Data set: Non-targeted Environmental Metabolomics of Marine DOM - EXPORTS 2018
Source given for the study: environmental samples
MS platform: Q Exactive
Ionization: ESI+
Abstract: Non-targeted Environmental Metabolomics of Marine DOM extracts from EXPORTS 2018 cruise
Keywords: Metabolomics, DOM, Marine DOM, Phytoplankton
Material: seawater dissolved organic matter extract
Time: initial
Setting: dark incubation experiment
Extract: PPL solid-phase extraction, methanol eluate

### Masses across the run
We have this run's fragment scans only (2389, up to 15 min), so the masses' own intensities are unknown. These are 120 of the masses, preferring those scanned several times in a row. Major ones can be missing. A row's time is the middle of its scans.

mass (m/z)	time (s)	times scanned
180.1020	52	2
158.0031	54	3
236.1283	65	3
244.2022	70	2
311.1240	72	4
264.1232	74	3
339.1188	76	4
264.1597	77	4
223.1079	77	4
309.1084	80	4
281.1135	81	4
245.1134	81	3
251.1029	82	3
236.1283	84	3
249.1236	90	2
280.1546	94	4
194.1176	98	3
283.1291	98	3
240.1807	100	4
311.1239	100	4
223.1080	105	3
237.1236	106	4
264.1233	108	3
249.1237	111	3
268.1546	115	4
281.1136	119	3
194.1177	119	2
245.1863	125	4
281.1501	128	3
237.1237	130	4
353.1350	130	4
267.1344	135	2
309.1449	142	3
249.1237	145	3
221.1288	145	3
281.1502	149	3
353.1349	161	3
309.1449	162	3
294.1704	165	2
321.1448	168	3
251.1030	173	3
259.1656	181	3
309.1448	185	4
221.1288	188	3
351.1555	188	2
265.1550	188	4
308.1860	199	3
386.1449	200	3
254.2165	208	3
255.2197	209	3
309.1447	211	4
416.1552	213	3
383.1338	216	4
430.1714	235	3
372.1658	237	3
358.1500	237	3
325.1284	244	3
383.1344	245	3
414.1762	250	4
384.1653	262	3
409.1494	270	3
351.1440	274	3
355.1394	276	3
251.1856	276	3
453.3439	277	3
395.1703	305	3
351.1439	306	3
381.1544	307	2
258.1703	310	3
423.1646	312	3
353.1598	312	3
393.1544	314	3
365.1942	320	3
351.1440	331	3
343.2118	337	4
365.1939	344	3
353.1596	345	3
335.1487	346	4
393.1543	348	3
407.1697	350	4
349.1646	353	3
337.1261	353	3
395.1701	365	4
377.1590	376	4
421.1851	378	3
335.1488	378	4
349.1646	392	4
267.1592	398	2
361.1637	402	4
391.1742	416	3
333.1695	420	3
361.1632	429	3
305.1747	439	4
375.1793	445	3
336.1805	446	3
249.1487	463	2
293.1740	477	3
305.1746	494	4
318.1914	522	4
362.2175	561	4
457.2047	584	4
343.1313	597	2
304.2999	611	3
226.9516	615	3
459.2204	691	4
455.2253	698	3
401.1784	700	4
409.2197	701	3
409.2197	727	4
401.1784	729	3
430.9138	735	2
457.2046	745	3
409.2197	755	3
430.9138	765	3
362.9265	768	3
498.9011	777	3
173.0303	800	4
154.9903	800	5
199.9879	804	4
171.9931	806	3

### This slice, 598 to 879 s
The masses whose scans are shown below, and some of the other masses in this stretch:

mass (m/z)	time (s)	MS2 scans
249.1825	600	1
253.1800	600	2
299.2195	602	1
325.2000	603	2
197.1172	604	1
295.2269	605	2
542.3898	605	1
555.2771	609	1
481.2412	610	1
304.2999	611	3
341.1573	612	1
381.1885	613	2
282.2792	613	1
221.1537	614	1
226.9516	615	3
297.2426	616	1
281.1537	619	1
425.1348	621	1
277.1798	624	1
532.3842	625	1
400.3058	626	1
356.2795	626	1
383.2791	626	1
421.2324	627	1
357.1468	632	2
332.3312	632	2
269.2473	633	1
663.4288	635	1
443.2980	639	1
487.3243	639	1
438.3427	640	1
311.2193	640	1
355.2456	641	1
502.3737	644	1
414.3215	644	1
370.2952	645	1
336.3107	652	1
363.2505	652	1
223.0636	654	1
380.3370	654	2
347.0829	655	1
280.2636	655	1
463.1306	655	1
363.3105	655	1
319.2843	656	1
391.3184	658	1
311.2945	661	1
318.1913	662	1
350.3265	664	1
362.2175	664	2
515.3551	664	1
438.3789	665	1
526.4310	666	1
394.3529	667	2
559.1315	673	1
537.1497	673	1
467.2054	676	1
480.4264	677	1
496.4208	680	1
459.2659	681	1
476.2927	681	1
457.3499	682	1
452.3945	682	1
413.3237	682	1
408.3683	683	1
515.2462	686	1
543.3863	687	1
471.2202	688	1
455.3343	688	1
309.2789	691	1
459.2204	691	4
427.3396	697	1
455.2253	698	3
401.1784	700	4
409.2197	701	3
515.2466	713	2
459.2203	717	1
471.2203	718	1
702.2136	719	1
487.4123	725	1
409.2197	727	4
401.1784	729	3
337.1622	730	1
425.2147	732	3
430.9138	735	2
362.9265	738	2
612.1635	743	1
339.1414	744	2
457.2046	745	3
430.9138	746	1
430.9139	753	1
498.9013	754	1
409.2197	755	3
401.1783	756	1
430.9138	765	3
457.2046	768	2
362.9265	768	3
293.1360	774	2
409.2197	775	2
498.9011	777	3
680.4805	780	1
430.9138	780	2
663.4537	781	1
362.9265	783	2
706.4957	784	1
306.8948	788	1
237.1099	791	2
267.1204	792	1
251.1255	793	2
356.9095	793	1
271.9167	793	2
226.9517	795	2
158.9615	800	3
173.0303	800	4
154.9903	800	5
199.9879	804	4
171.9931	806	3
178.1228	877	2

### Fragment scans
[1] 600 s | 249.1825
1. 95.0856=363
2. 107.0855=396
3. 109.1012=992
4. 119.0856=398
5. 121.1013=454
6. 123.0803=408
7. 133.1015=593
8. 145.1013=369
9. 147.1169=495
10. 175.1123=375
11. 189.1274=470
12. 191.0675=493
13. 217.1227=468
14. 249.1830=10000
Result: Tentative composition C14H26NaO2+.
Peak formulas, by exact mass: 95.0856 C7H11+; 107.0855 C8H11+; 109.1012 C8H13+; 119.0856 C9H11+; 121.1013 C9H13+; 133.1015 C10H13+; 147.1169 C11H15+; 249.1830 C14H26NaO2+ (precursor)

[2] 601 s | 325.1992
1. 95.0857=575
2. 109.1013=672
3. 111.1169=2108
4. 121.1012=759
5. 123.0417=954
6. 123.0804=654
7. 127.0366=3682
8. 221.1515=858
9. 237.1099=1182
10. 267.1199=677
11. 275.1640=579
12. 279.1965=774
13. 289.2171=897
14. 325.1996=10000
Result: Likely formula C16H30O5 ([M+Na]+, ion C16H30NaO5+). A better scan would help confirm this.
Peak formulas, by exact mass: 95.0857 C7H11+; 109.1013 C8H13+; 111.1169 C8H15+; 121.1012 C9H13+; 123.0417 C5H8NaO2+; 127.0366 C4H8NaO3+; 221.1515 C12H22NaO2+; 237.1099 C11H18NaO4+; 267.1199 C12H20NaO5+; 325.1996 C16H30NaO5+ (precursor)

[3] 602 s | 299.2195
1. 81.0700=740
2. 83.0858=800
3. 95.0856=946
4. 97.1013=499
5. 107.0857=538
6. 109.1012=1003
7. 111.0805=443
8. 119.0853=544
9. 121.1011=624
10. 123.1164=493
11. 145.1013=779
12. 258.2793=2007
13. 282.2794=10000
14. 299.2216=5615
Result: Fragments with one fitting formula: 95.0856 C7H11+, 83.0858 C6H11+, 81.0700 C6H9+. No confident formula. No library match.

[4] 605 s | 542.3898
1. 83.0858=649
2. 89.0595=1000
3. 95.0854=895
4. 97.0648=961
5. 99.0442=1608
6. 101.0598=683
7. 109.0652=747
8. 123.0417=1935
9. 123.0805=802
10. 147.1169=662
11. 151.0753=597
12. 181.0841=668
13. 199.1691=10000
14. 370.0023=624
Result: Tentatively CCCCCCCCCC(=O)OCCOCCOCCOCCOCCOCCOCCOCCO (C26H52O10, [M+NH4]+). Class: Fatty Acyls.
Structure candidates for C26H52O10 [M+NH4]+, most likely first: CCCCCCCCCC(=O)OCCOCCOCCOCCOCCOCCOCCOCCO: 69%; other: 31%
Peak formulas, by exact mass: 83.0858 C6H11+; 89.0595 C4H9O2+; 95.0854 C7H11+; 97.0648 C6H9O+; 99.0442 C5H7O2+; 101.0598 C5H9O2+; 109.0652 C7H9O+; 147.1169 C11H15+; 151.0753 C9H11O2+; 199.1691 C12H23O2+

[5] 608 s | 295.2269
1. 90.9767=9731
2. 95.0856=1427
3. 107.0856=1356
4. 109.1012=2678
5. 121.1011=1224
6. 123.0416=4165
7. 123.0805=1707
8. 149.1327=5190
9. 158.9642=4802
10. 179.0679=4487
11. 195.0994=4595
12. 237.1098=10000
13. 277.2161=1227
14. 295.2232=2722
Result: Tentative composition C18H31O3+. Much of the strong signal is not assigned to this ion.

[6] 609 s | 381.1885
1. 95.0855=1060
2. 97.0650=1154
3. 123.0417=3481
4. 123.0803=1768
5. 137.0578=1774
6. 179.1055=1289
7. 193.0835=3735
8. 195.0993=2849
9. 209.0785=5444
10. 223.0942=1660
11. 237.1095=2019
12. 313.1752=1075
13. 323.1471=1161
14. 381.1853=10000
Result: Fragments with one fitting formula: 97.0650 C6H9O+, 95.0855 C7H11+. Formula candidates: C18H30NaO7+ 0.28. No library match.

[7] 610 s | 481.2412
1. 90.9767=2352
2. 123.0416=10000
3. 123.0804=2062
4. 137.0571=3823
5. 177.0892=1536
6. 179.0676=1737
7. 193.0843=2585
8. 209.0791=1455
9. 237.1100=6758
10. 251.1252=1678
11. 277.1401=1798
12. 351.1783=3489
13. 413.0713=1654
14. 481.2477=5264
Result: No confident formula. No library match.

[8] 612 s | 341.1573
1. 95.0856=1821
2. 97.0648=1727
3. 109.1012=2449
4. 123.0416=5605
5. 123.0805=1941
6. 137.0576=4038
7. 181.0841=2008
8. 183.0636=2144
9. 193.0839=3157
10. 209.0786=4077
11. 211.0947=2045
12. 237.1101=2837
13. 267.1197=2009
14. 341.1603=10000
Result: Fragments with one fitting formula: 109.1012 C8H13+, 97.0648 C6H9O+, 95.0856 C7H11+. No confident formula. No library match.

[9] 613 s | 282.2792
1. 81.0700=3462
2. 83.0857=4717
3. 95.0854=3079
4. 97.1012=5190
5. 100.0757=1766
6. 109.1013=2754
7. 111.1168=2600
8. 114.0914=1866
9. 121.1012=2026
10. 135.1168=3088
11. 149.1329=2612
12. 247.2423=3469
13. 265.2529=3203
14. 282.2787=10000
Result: A weak lead: FA 18:1 amide, C18H35NO, [M+H]+.
Peak formulas, by exact mass: 81.0700 C6H9+; 83.0857 C6H11+; 95.0854 C7H11+; 97.1012 C7H13+; 100.0757 C5H10NO+; 109.1013 C8H13+; 111.1168 C8H15+; 114.0914 C6H12NO+; 121.1012 C9H13+; 135.1168 C10H15+; 149.1329 C11H17+; 247.2423 C18H31+; 265.2529 C18H33O+; 282.2787 C18H36NO+ (precursor)

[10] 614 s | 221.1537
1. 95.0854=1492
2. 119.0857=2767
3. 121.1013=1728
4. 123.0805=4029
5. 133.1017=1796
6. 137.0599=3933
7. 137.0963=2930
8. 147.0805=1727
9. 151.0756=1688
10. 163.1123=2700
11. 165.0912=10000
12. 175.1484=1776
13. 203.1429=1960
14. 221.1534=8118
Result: Tentatively 2,6-Di-tert-butyl-1,4-benzoquinone, CC(C)(C)C1=CC(=O)C=C(C(C)(C)C)C1=O (C14H20O2, [M+H]+).
Structure candidates for C14H20O2 [M+H]+, most likely first: 2,6-Di-tert-butyl-1,4-benzoquinone, CC(C)(C)C1=CC(=O)C=C(C(C)(C)C)C1=O: 58%; CC(C)(C)C1=CC(=O)C(C(C)(C)C)=CC1=O: 7%; 2,2,5,7,8-Pentamethyl-6-chromanol, Cc1c(C)c2c(c(C)c1O)CCC(C)(C)O2: 6%; 2,6-di(butan-2-yl)cyclohexa-2,5-diene-1,4-dione, CCC(C)C1=CC(=O)C=C(C(C)CC)C1=O: 4%; other: 25%
Peak formulas, by exact mass: 95.0854 C7H11+; 119.0857 C9H11+; 121.1013 C9H13+; 133.1017 C10H13+; 137.0599 C8H9O2+; 137.0963 C9H13O+; 147.0805 C10H11O+; 151.0756 C9H11O2+; 163.1123 C11H15O+; 165.0912 C10H13O2+; 175.1484 C13H19+; 203.1429 C14H19O+; 221.1534 C14H21O2+ (precursor)

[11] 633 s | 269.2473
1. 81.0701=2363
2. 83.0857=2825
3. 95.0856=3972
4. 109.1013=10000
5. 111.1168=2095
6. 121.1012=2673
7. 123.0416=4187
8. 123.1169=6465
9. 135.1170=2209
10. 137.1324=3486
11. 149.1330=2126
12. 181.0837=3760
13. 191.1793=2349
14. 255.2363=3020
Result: Likely formula C17H32O2 ([M+H]+, ion C17H33O2+).
Peak formulas, by exact mass: 81.0701 C6H9+; 83.0857 C6H11+; 95.0856 C7H11+; 109.1013 C8H13+; 111.1168 C8H15+; 121.1012 C9H13+; 123.1169 C9H15+; 135.1170 C10H15+; 137.1324 C10H17+; 191.1793 C14H23+

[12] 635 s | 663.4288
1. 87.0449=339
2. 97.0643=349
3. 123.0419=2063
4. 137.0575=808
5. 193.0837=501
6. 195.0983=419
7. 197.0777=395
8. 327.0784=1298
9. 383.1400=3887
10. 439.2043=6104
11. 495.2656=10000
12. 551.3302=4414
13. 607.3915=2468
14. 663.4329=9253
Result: Tentative composition C32H64NaO12+. Another ion of the same compound would help confirm this. Much of the strong signal is not assigned to this ion.

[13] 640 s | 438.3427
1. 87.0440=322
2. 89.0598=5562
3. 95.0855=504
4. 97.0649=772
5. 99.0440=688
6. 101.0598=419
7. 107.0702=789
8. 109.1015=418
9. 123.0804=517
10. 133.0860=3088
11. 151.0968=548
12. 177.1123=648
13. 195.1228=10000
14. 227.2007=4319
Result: Tentatively CCCCCCCCCCCC(=O)OCCOCCOCCOCCOCCO or a related isomer (C22H44O7, [M+NH4]+).
Structure candidates for C22H44O7 [M+NH4]+, most likely first: CCCCCCCCCCCC(=O)OCCOCCOCCOCCOCCO: 44%; other: 56%
Peak formulas, by exact mass: 89.0598 C4H9O2+; 95.0855 C7H11+; 97.0649 C6H9O+; 99.0440 C5H7O2+; 101.0598 C5H9O2+; 107.0702 C4H11O3+; 109.1015 C8H13+; 133.0860 C6H13O3+; 151.0968 C6H15O4+; 177.1123 C8H17O4+; 195.1228 C8H19O5+; 227.2007 C14H27O2+

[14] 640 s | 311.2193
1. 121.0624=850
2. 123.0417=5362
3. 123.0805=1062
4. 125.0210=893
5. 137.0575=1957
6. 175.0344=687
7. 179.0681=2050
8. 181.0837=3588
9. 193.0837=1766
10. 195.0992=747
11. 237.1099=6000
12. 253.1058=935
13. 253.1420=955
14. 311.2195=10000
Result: No confident formula. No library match.

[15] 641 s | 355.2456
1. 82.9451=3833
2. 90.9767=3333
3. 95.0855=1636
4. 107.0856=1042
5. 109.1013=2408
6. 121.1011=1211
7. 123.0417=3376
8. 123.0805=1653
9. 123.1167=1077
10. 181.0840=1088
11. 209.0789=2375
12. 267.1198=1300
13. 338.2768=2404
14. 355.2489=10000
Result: Fragments with one fitting formula: 123.1167 C9H15+, 121.1011 C9H13+, 109.1013 C8H13+, 107.0856 C8H11+, 95.0855 C7H11+. No confident formula. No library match.

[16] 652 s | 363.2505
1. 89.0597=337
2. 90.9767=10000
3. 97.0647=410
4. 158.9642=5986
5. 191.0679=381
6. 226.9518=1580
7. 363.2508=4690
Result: Ion formula C20H36NaO4+; adduct and structure open. Much of the strong signal is not assigned to this ion.

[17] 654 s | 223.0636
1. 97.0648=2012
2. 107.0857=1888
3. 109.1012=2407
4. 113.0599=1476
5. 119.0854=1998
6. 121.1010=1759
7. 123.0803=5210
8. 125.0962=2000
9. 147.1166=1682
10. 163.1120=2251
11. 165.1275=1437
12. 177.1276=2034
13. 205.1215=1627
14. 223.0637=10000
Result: Fragments with one fitting formula: 125.0962 C8H13O+, 119.0854 C9H11+, 113.0599 C6H9O2+, 107.0857 C8H11+, 97.0648 C6H9O+. No confident formula. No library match.

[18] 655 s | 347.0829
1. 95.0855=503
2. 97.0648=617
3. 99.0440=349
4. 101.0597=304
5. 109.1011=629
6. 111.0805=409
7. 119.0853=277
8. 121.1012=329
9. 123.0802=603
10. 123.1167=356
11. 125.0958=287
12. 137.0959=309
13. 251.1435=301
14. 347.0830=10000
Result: Fragments with one fitting formula: 137.0959 C9H13O+, 125.0958 C8H13O+, 123.1167 C9H15+, 121.1012 C9H13+, 119.0853 C9H11+, 111.0805 C7H11O+, 109.1011 C8H13+, 101.0597 C5H9O2+, 99.0440 C5H7O2+, 97.0648 C6H9O+, 95.0855 C7H11+. Formula candidates: C10H19O13+ 0.17. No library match.

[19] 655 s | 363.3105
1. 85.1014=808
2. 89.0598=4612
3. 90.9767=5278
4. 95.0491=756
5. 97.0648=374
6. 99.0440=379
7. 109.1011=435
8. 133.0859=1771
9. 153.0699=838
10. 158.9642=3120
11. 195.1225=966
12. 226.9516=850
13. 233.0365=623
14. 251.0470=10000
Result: Tentative composition C20H43O5+. Much of the strong signal is not assigned to this ion.

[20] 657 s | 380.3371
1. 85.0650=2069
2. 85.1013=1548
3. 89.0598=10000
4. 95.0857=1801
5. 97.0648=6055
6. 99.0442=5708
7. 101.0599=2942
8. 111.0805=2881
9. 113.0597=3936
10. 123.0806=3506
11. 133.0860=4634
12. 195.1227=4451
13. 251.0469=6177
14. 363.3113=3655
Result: Likely 3,6,9,12-Tetraoxatetracosan-1-ol, CCCCCCCCCCCCOCCOCCOCCOCCO or a close isomer (C20H42O5, [M+NH4]+).
Structure candidates for C20H42O5 [M+NH4]+, most likely first: 3,6,9,12-Tetraoxatetracosan-1-ol, CCCCCCCCCCCCOCCOCCOCCOCCO: 35%; other: 65%
Peak formulas, by exact mass: 85.0650 C5H9O+; 85.1013 C6H13+; 95.0857 C7H11+; 97.0648 C6H9O+; 99.0442 C5H7O2+; 101.0599 C5H9O2+; 111.0805 C7H11O+; 113.0597 C6H9O2+; 195.1227 C8H19O5+; 363.3113 C20H43O5+

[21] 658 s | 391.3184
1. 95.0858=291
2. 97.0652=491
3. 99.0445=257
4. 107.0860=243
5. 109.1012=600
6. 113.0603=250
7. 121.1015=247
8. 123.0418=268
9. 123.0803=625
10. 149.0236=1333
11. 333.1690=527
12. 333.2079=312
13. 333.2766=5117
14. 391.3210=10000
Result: Fragments with one fitting formula: 109.1012 C8H13+, 99.0445 C5H7O2+, 97.0652 C6H9O+, 95.0858 C7H11+. Formula candidates: C23H44NaO3+ 0.11. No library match.

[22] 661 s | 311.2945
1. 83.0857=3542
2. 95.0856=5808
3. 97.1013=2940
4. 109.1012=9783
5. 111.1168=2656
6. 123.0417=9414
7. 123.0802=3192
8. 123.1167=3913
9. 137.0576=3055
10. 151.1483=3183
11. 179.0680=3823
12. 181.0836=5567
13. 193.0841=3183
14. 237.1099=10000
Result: Likely formula C20H38O2 ([M+H]+, ion C20H39O2+).
Peak formulas, by exact mass: 83.0857 C6H11+; 95.0856 C7H11+; 97.1013 C7H13+; 109.1012 C8H13+; 111.1168 C8H15+; 123.1167 C9H15+; 151.1483 C11H19+

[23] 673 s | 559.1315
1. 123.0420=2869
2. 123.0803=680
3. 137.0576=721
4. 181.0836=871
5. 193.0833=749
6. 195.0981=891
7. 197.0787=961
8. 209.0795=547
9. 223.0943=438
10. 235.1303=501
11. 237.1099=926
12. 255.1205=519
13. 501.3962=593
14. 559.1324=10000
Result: No confident formula. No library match.

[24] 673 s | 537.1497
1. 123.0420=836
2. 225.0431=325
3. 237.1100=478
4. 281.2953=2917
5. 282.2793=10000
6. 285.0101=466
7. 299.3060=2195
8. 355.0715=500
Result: Reads as siloxane background ion. A better scan would help confirm this.

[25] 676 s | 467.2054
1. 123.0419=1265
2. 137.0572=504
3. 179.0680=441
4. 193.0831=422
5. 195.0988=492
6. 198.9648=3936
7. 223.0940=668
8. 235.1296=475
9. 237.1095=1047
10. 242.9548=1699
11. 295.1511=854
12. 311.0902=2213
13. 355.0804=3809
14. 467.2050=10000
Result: No confident formula. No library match.

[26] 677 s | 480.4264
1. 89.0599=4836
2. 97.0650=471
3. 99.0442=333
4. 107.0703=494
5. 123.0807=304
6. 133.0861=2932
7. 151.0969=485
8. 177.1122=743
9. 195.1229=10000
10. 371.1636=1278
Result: Tentative composition C26H58NO6+.
Structure candidates for C26H54O6 [M+NH4]+, most likely first: 2-[2-[2-[2-(2-hexadecoxyethoxy)ethoxy]ethoxy]ethoxy]ethanol, CCCCCCCCCCCCCCCCOCCOCCOCCOCCOCCO: 10%; other: 90%
Peak formulas, by exact mass: 97.0650 C6H9O+; 107.0703 C4H11O3+; 151.0969 C6H15O4+; 195.1229 C8H19O5+

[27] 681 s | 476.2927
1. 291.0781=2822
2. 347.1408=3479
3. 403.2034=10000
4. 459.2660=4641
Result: Neutral losses: NH3 to 459.2660. Formula candidates: C27H43NO4P+ 0.28; C24H43N3NaO3S+ 0.09. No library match.

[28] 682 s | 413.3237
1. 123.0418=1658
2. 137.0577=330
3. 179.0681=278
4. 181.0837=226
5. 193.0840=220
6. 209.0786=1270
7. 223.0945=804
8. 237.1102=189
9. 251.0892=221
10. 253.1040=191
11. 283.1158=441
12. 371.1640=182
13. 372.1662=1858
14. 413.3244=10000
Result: Tentative composition C22H46NaO5+. Another ion of the same compound would help confirm this.

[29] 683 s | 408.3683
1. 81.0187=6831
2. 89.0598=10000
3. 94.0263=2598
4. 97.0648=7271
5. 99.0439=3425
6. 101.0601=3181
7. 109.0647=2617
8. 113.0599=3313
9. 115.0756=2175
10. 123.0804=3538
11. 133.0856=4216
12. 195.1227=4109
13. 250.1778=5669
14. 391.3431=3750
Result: Tentatively 2-[2-[2-(2-tetradecoxyethoxy)ethoxy]ethoxy]ethanol, CCCCCCCCCCCCCCOCCOCCOCCOCCO or a related isomer (C22H46O5, [M+NH4]+).
Structure candidates for C22H46O5 [M+NH4]+, most likely first: 2-[2-[2-(2-tetradecoxyethoxy)ethoxy]ethoxy]ethanol, CCCCCCCCCCCCCCOCCOCCOCCOCCO: 42%; other: 58%
Peak formulas, by exact mass: 97.0648 C6H9O+; 99.0439 C5H7O2+; 101.0601 C5H9O2+; 109.0647 C7H9O+; 113.0599 C6H9O2+; 115.0756 C6H11O2+; 195.1227 C8H19O5+; 391.3431 C22H47O5+

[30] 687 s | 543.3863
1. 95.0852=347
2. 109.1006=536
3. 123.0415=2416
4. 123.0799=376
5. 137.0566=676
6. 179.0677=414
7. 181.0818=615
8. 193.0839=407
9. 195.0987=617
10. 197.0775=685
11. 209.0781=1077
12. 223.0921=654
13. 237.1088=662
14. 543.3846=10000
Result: Fragments with one fitting formula: 95.0852 C7H11+. No confident formula. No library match.

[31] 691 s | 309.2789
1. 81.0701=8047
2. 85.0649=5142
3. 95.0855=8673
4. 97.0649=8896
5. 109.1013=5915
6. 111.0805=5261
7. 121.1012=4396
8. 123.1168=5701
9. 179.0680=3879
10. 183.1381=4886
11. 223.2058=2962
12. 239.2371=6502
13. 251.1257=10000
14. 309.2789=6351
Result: Ion formula C20H37O2+; adduct and structure open.
Peak formulas, by exact mass: 81.0701 C6H9+; 85.0649 C5H9O+; 95.0855 C7H11+; 97.0649 C6H9O+; 109.1013 C8H13+; 111.0805 C7H11O+; 121.1012 C9H13+; 123.1168 C9H15+; 183.1381 C11H19O2+; 223.2058 C15H27O+; 239.2371 C16H31O+; 309.2789 C20H37O2+ (precursor)

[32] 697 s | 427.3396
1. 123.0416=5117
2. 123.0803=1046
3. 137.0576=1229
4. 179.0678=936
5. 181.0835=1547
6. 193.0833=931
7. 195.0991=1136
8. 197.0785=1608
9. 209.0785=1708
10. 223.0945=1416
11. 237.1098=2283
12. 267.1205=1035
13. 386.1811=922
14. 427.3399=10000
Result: Tentative composition C23H48NaO5+. Another ion of the same compound would help confirm this.

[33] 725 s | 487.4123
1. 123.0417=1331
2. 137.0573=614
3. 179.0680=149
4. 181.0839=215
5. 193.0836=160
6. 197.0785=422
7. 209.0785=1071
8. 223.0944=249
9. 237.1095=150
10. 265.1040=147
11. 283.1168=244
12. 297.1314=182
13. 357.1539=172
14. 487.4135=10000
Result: No confident formula. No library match.

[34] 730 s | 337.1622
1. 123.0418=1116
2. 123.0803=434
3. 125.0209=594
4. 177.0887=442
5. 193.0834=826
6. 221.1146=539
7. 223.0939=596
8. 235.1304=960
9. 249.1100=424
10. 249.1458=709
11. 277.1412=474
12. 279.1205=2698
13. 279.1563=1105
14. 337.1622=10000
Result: Likely formula C16H26O6 ([M+Na]+, ion C16H26NaO6+).
Peak formulas, by exact mass: 123.0418 C5H8NaO2+; 125.0209 C4H6NaO3+; 177.0887 C9H14NaO2+; 193.0834 C9H14NaO3+; 221.1146 C11H18NaO3+; 223.0939 C10H16NaO4+; 235.1304 C12H20NaO3+; 249.1100 C12H18NaO4+; 249.1458 C13H22NaO3+; 277.1412 C14H22NaO4+; 279.1205 C13H20NaO5+; 279.1563 C14H24NaO4+; 337.1622 C16H26NaO6+ (precursor)

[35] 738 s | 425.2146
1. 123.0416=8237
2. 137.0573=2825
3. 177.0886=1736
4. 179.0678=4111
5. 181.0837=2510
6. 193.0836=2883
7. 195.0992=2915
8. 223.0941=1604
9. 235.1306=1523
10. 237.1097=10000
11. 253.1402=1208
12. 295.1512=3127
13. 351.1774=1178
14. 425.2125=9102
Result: Likely formula C20H34O8 ([M+Na]+, ion C20H34NaO8+).
Peak formulas, by exact mass: 123.0416 C5H8NaO2+; 137.0573 C6H10NaO2+; 177.0886 C9H14NaO2+; 179.0678 C8H12NaO3+; 181.0837 C8H14NaO3+; 193.0836 C9H14NaO3+; 195.0992 C9H16NaO3+; 223.0941 C10H16NaO4+; 235.1306 C12H20NaO3+; 237.1097 C11H18NaO4+; 253.1402 C12H22NaO4+; 295.1512 C14H24NaO5+; 351.1774 C17H28NaO6+; 425.2125 C20H34NaO8+ (precursor)

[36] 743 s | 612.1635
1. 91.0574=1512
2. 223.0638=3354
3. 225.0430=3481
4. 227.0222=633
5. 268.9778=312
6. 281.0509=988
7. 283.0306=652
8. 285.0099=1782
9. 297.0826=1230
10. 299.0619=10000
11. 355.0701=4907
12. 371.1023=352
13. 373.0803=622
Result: Reads as siloxane background ion.

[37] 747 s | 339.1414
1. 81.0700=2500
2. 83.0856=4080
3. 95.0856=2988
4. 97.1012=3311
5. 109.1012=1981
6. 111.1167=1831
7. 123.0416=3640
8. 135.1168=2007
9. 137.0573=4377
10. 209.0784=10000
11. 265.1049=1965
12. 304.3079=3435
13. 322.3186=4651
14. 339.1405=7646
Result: Likely formula C15H24O7 ([M+Na]+, ion C15H24NaO7+).
Peak formulas, by exact mass: 81.0700 C6H9+; 83.0856 C6H11+; 95.0856 C7H11+; 97.1012 C7H13+; 109.1012 C8H13+; 111.1167 C8H15+; 123.0416 C5H8NaO2+; 135.1168 C10H15+; 137.0573 C6H10NaO2+; 209.0784 C9H14NaO4+; 265.1049 C12H18NaO5+; 339.1405 C15H24NaO7+ (precursor)

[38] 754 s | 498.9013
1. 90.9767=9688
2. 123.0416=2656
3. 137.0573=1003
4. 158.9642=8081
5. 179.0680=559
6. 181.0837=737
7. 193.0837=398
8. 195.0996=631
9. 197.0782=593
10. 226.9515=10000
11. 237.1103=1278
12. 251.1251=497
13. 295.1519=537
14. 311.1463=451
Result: Reads as salt cluster ion.

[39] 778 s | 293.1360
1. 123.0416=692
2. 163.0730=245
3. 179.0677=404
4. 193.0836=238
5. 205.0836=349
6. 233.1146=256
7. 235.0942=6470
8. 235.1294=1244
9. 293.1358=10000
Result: Likely formula C14H22O5 ([M+Na]+, ion C14H22NaO5+).
Peak formulas, by exact mass: 123.0416 C5H8NaO2+; 179.0677 C8H12NaO3+; 205.0836 C10H14NaO3+; 235.0942 C11H16NaO4+; 293.1358 C14H22NaO5+ (precursor)

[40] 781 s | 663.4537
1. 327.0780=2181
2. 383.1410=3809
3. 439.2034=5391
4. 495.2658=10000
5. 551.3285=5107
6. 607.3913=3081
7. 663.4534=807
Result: C42H63O4P, seen as [M+H]+. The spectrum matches Tris(2,4-di-tert-butylphenyl)phosphate, CC(C)(C)c1ccc(OP(=O)(Oc2ccc(C(C)(C)C)cc2C(C)(C)C)Oc2ccc(C(C)(C)C)cc2C(C)(C)C)c(C(C)(C)C)c1 (MSI level 2). Belongs to Organic acids and derivatives / Organic phosphoric acids and derivatives.
Peak formulas, by exact mass: 383.1410 C22H24O4P+; 439.2034 C26H32O4P+; 495.2658 C30H40O4P+; 551.3285 C34H48O4P+; 607.3913 C38H56O4P+; 663.4534 C42H64O4P+ (precursor)

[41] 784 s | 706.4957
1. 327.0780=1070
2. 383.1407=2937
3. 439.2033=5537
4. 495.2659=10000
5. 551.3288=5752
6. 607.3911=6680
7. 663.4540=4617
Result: Formula candidates: C44H69NO4P+ 0.11. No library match.

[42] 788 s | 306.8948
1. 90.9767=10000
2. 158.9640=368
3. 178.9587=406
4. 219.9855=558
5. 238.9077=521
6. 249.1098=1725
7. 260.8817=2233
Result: Reads as inorganic or metal-containing ion.

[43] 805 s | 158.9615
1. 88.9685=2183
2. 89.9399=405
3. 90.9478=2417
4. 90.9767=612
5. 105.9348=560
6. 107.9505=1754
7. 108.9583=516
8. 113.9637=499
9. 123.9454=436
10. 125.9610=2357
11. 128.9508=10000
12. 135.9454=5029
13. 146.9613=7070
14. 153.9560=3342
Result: Reads as salt cluster ion.

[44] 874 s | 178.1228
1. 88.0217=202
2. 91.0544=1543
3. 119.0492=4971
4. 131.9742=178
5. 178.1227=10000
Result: Ion formula C11H16NO+; adduct and structure open.
Structure candidates for C11H16NO [M]+, most likely first: trimethyl(phenacyl)azanium, C[N+](C)(C)CC(=O)c1ccccc1: 51%; other: 49%
Peak formulas, by exact mass: 91.0544 C7H7+; 119.0492 C8H7O+; 178.1227 C11H16NO+ (precursor)

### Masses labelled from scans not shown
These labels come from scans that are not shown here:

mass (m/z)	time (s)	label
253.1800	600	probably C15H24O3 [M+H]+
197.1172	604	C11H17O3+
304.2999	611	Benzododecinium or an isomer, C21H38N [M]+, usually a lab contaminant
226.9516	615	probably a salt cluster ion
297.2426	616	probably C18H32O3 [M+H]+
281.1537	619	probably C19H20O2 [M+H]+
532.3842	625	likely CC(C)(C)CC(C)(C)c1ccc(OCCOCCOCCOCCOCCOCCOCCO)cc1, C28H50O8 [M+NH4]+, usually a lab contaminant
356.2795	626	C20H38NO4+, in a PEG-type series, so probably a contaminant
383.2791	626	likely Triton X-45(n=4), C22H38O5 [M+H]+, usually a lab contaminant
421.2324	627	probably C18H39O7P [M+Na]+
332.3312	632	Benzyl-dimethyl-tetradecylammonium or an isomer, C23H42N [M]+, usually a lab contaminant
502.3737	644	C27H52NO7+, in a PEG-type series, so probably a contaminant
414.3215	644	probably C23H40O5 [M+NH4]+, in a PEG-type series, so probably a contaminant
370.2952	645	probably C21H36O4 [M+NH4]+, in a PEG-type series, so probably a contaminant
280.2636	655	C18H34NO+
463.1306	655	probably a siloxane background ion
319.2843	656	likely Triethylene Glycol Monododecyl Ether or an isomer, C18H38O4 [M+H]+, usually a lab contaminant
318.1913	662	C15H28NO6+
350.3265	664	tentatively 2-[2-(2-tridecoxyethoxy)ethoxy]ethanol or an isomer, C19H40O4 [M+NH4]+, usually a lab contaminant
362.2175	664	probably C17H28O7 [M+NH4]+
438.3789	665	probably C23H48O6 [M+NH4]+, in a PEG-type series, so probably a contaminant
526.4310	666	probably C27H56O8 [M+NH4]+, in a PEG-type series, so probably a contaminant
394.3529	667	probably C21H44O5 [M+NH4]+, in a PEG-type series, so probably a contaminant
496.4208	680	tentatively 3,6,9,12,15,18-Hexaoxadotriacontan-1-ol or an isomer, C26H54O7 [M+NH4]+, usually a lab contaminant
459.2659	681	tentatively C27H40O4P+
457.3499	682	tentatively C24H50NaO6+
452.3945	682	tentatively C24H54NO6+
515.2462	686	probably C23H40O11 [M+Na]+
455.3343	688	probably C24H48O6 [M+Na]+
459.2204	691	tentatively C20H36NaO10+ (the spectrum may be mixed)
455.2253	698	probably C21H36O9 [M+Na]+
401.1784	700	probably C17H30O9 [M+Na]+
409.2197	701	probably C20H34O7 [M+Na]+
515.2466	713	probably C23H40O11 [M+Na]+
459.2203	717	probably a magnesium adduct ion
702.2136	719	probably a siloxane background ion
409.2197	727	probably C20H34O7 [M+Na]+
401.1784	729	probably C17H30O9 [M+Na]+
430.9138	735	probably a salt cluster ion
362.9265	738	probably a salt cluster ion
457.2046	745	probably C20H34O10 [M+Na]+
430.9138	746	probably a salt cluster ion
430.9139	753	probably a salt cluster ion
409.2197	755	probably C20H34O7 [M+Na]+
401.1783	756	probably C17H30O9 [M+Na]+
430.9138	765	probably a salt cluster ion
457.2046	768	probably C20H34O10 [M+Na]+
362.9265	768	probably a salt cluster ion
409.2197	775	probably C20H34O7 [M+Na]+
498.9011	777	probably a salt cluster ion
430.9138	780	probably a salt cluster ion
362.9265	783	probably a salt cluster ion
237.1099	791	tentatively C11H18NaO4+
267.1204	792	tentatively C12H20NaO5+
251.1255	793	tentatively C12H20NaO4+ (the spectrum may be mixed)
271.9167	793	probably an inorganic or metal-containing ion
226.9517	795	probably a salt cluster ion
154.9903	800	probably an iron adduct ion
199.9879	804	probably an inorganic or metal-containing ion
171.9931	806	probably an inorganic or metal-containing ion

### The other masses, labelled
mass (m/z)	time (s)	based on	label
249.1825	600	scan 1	tentatively C14H26NaO2+
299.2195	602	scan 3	unknown
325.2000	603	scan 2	probably C16H30O5 [M+Na]+
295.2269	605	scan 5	tentatively C18H31O3+ (the spectrum may be mixed)
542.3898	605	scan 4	tentatively CCCCCCCCCC(=O)OCCOCCOCCOCCOCCOCCOCCOCCO, C26H52O10 [M+NH4]+, usually a lab contaminant
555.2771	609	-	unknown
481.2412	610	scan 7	unknown
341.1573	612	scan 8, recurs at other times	unknown (perhaps background, or a peak's tail)
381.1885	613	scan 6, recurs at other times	unknown (perhaps background, or a peak's tail)
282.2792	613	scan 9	tentatively FA 18:1 amide, C18H35NO [M+H]+, usually a lab contaminant
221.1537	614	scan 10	tentatively 2,6-Di-tert-butyl-1,4-benzoquinone, C14H20O2 [M+H]+, usually a lab contaminant
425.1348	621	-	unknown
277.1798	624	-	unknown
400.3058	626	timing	probably [M+NH4]+ of the molecule that gives 383.2791 (likely Triton X-45(n=4)), usually a lab contaminant
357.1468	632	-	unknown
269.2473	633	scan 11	probably C17H32O2 [M+H]+
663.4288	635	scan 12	tentatively C32H64NaO12+ (the spectrum may be mixed)
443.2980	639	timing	probably [M+Na]+ of the molecule that gives 438.3427 (tentatively CCCCCCCCCCCC(=O)OCCOCCOCCOCCOCCO or an isomer), usually a lab contaminant
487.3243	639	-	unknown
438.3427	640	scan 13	tentatively CCCCCCCCCCCC(=O)OCCOCCOCCOCCOCCO or an isomer, C22H44O7 [M+NH4]+, usually a lab contaminant
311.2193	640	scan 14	unknown
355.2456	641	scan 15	unknown
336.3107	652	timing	probably [M+NH4]+ of the molecule that gives 319.2843 (likely Triethylene Glycol Monododecyl Ether or an isomer), usually a lab contaminant
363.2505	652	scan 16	probably C20H36NaO4+ (the spectrum may be mixed)
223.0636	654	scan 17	unknown
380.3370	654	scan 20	likely 3,6,9,12-Tetraoxatetracosan-1-ol or an isomer, C20H42O5 [M+NH4]+, usually a lab contaminant
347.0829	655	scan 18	unknown
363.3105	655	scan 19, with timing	probably [M+H]+ of the molecule that gives 380.3370 (likely 3,6,9,12-Tetraoxatetracosan-1-ol or an isomer), usually a lab contaminant
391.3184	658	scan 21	unknown
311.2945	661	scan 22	probably C20H38O2 [M+H]+
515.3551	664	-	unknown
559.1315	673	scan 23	unknown
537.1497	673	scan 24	probably a siloxane background ion
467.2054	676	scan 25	unknown
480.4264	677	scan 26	tentatively C26H58NO6+
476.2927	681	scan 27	unknown
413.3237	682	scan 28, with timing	probably [M+Na]+ of the molecule that gives 408.3683 (C22H46O5), usually a lab contaminant
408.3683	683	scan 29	tentatively 2-[2-[2-(2-tetradecoxyethoxy)ethoxy]ethoxy]ethanol or an isomer, C22H46O5 [M+NH4]+, usually a lab contaminant
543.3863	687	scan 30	unknown
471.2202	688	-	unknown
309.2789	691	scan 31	C20H37O2+
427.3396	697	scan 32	tentatively C23H48NaO5+
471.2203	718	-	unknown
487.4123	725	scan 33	unknown
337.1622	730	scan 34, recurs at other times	probably C16H26O6 [M+Na]+ (perhaps background, or a peak's tail)
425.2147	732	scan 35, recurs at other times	probably C20H34O8 [M+Na]+ (perhaps background, or a peak's tail)
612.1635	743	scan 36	probably a siloxane background ion
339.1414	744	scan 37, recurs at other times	probably C15H24O7 [M+Na]+ (perhaps background, or a peak's tail)
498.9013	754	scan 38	probably a salt cluster ion
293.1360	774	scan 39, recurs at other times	probably C14H22O5 [M+Na]+ (perhaps background, or a peak's tail)
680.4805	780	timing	probably [M+NH4]+ of the molecule that gives 663.4537 (putatively Tris(2,4-di-tert-butylphenyl)phosphate), usually a lab contaminant
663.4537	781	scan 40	putatively Tris(2,4-di-tert-butylphenyl)phosphate, C42H63O4P [M+H]+, usually a lab contaminant
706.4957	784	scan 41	unknown
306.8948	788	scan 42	probably an inorganic or metal-containing ion
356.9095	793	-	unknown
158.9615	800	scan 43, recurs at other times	probably a salt cluster ion (perhaps background, or a peak's tail)
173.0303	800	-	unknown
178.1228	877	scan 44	C11H16NO+

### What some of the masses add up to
- At 626 s, 2 masses probably come from one molecule, likely Triton X-45(n=4) (C22H38O5), usually a lab contaminant: 383.2791 [M+H]+ and 400.3058 [M+NH4]+.
- At 640 s, 2 masses probably come from one molecule, tentatively CCCCCCCCCCCC(=O)OCCOCCOCCOCCOCCO or an isomer (C22H44O7), usually a lab contaminant: 438.3427 [M+NH4]+ and 443.2980 [M+Na]+.
- At 654 s, 2 masses probably come from one molecule, likely 3,6,9,12-Tetraoxatetracosan-1-ol or an isomer (C20H42O5), usually a lab contaminant: 380.3370 [M+NH4]+ and 363.3105 [M+H]+.
- At 656 s, 2 masses probably come from one molecule, likely Triethylene Glycol Monododecyl Ether or an isomer (C18H38O4), usually a lab contaminant: 319.2843 [M+H]+ and 336.3107 [M+NH4]+.
- At 683 s, 2 masses probably come from one molecule, tentatively 2-[2-[2-(2-tetradecoxyethoxy)ethoxy]ethoxy]ethanol or an isomer (C22H46O5), usually a lab contaminant: 408.3683 [M+NH4]+ and 413.3237 [M+Na]+.
- At 781 s, 2 masses probably come from one molecule, putatively Tris(2,4-di-tert-butylphenyl)phosphate (C42H63O4P), usually a lab contaminant: 663.4537 [M+H]+ and 680.4805 [M+NH4]+.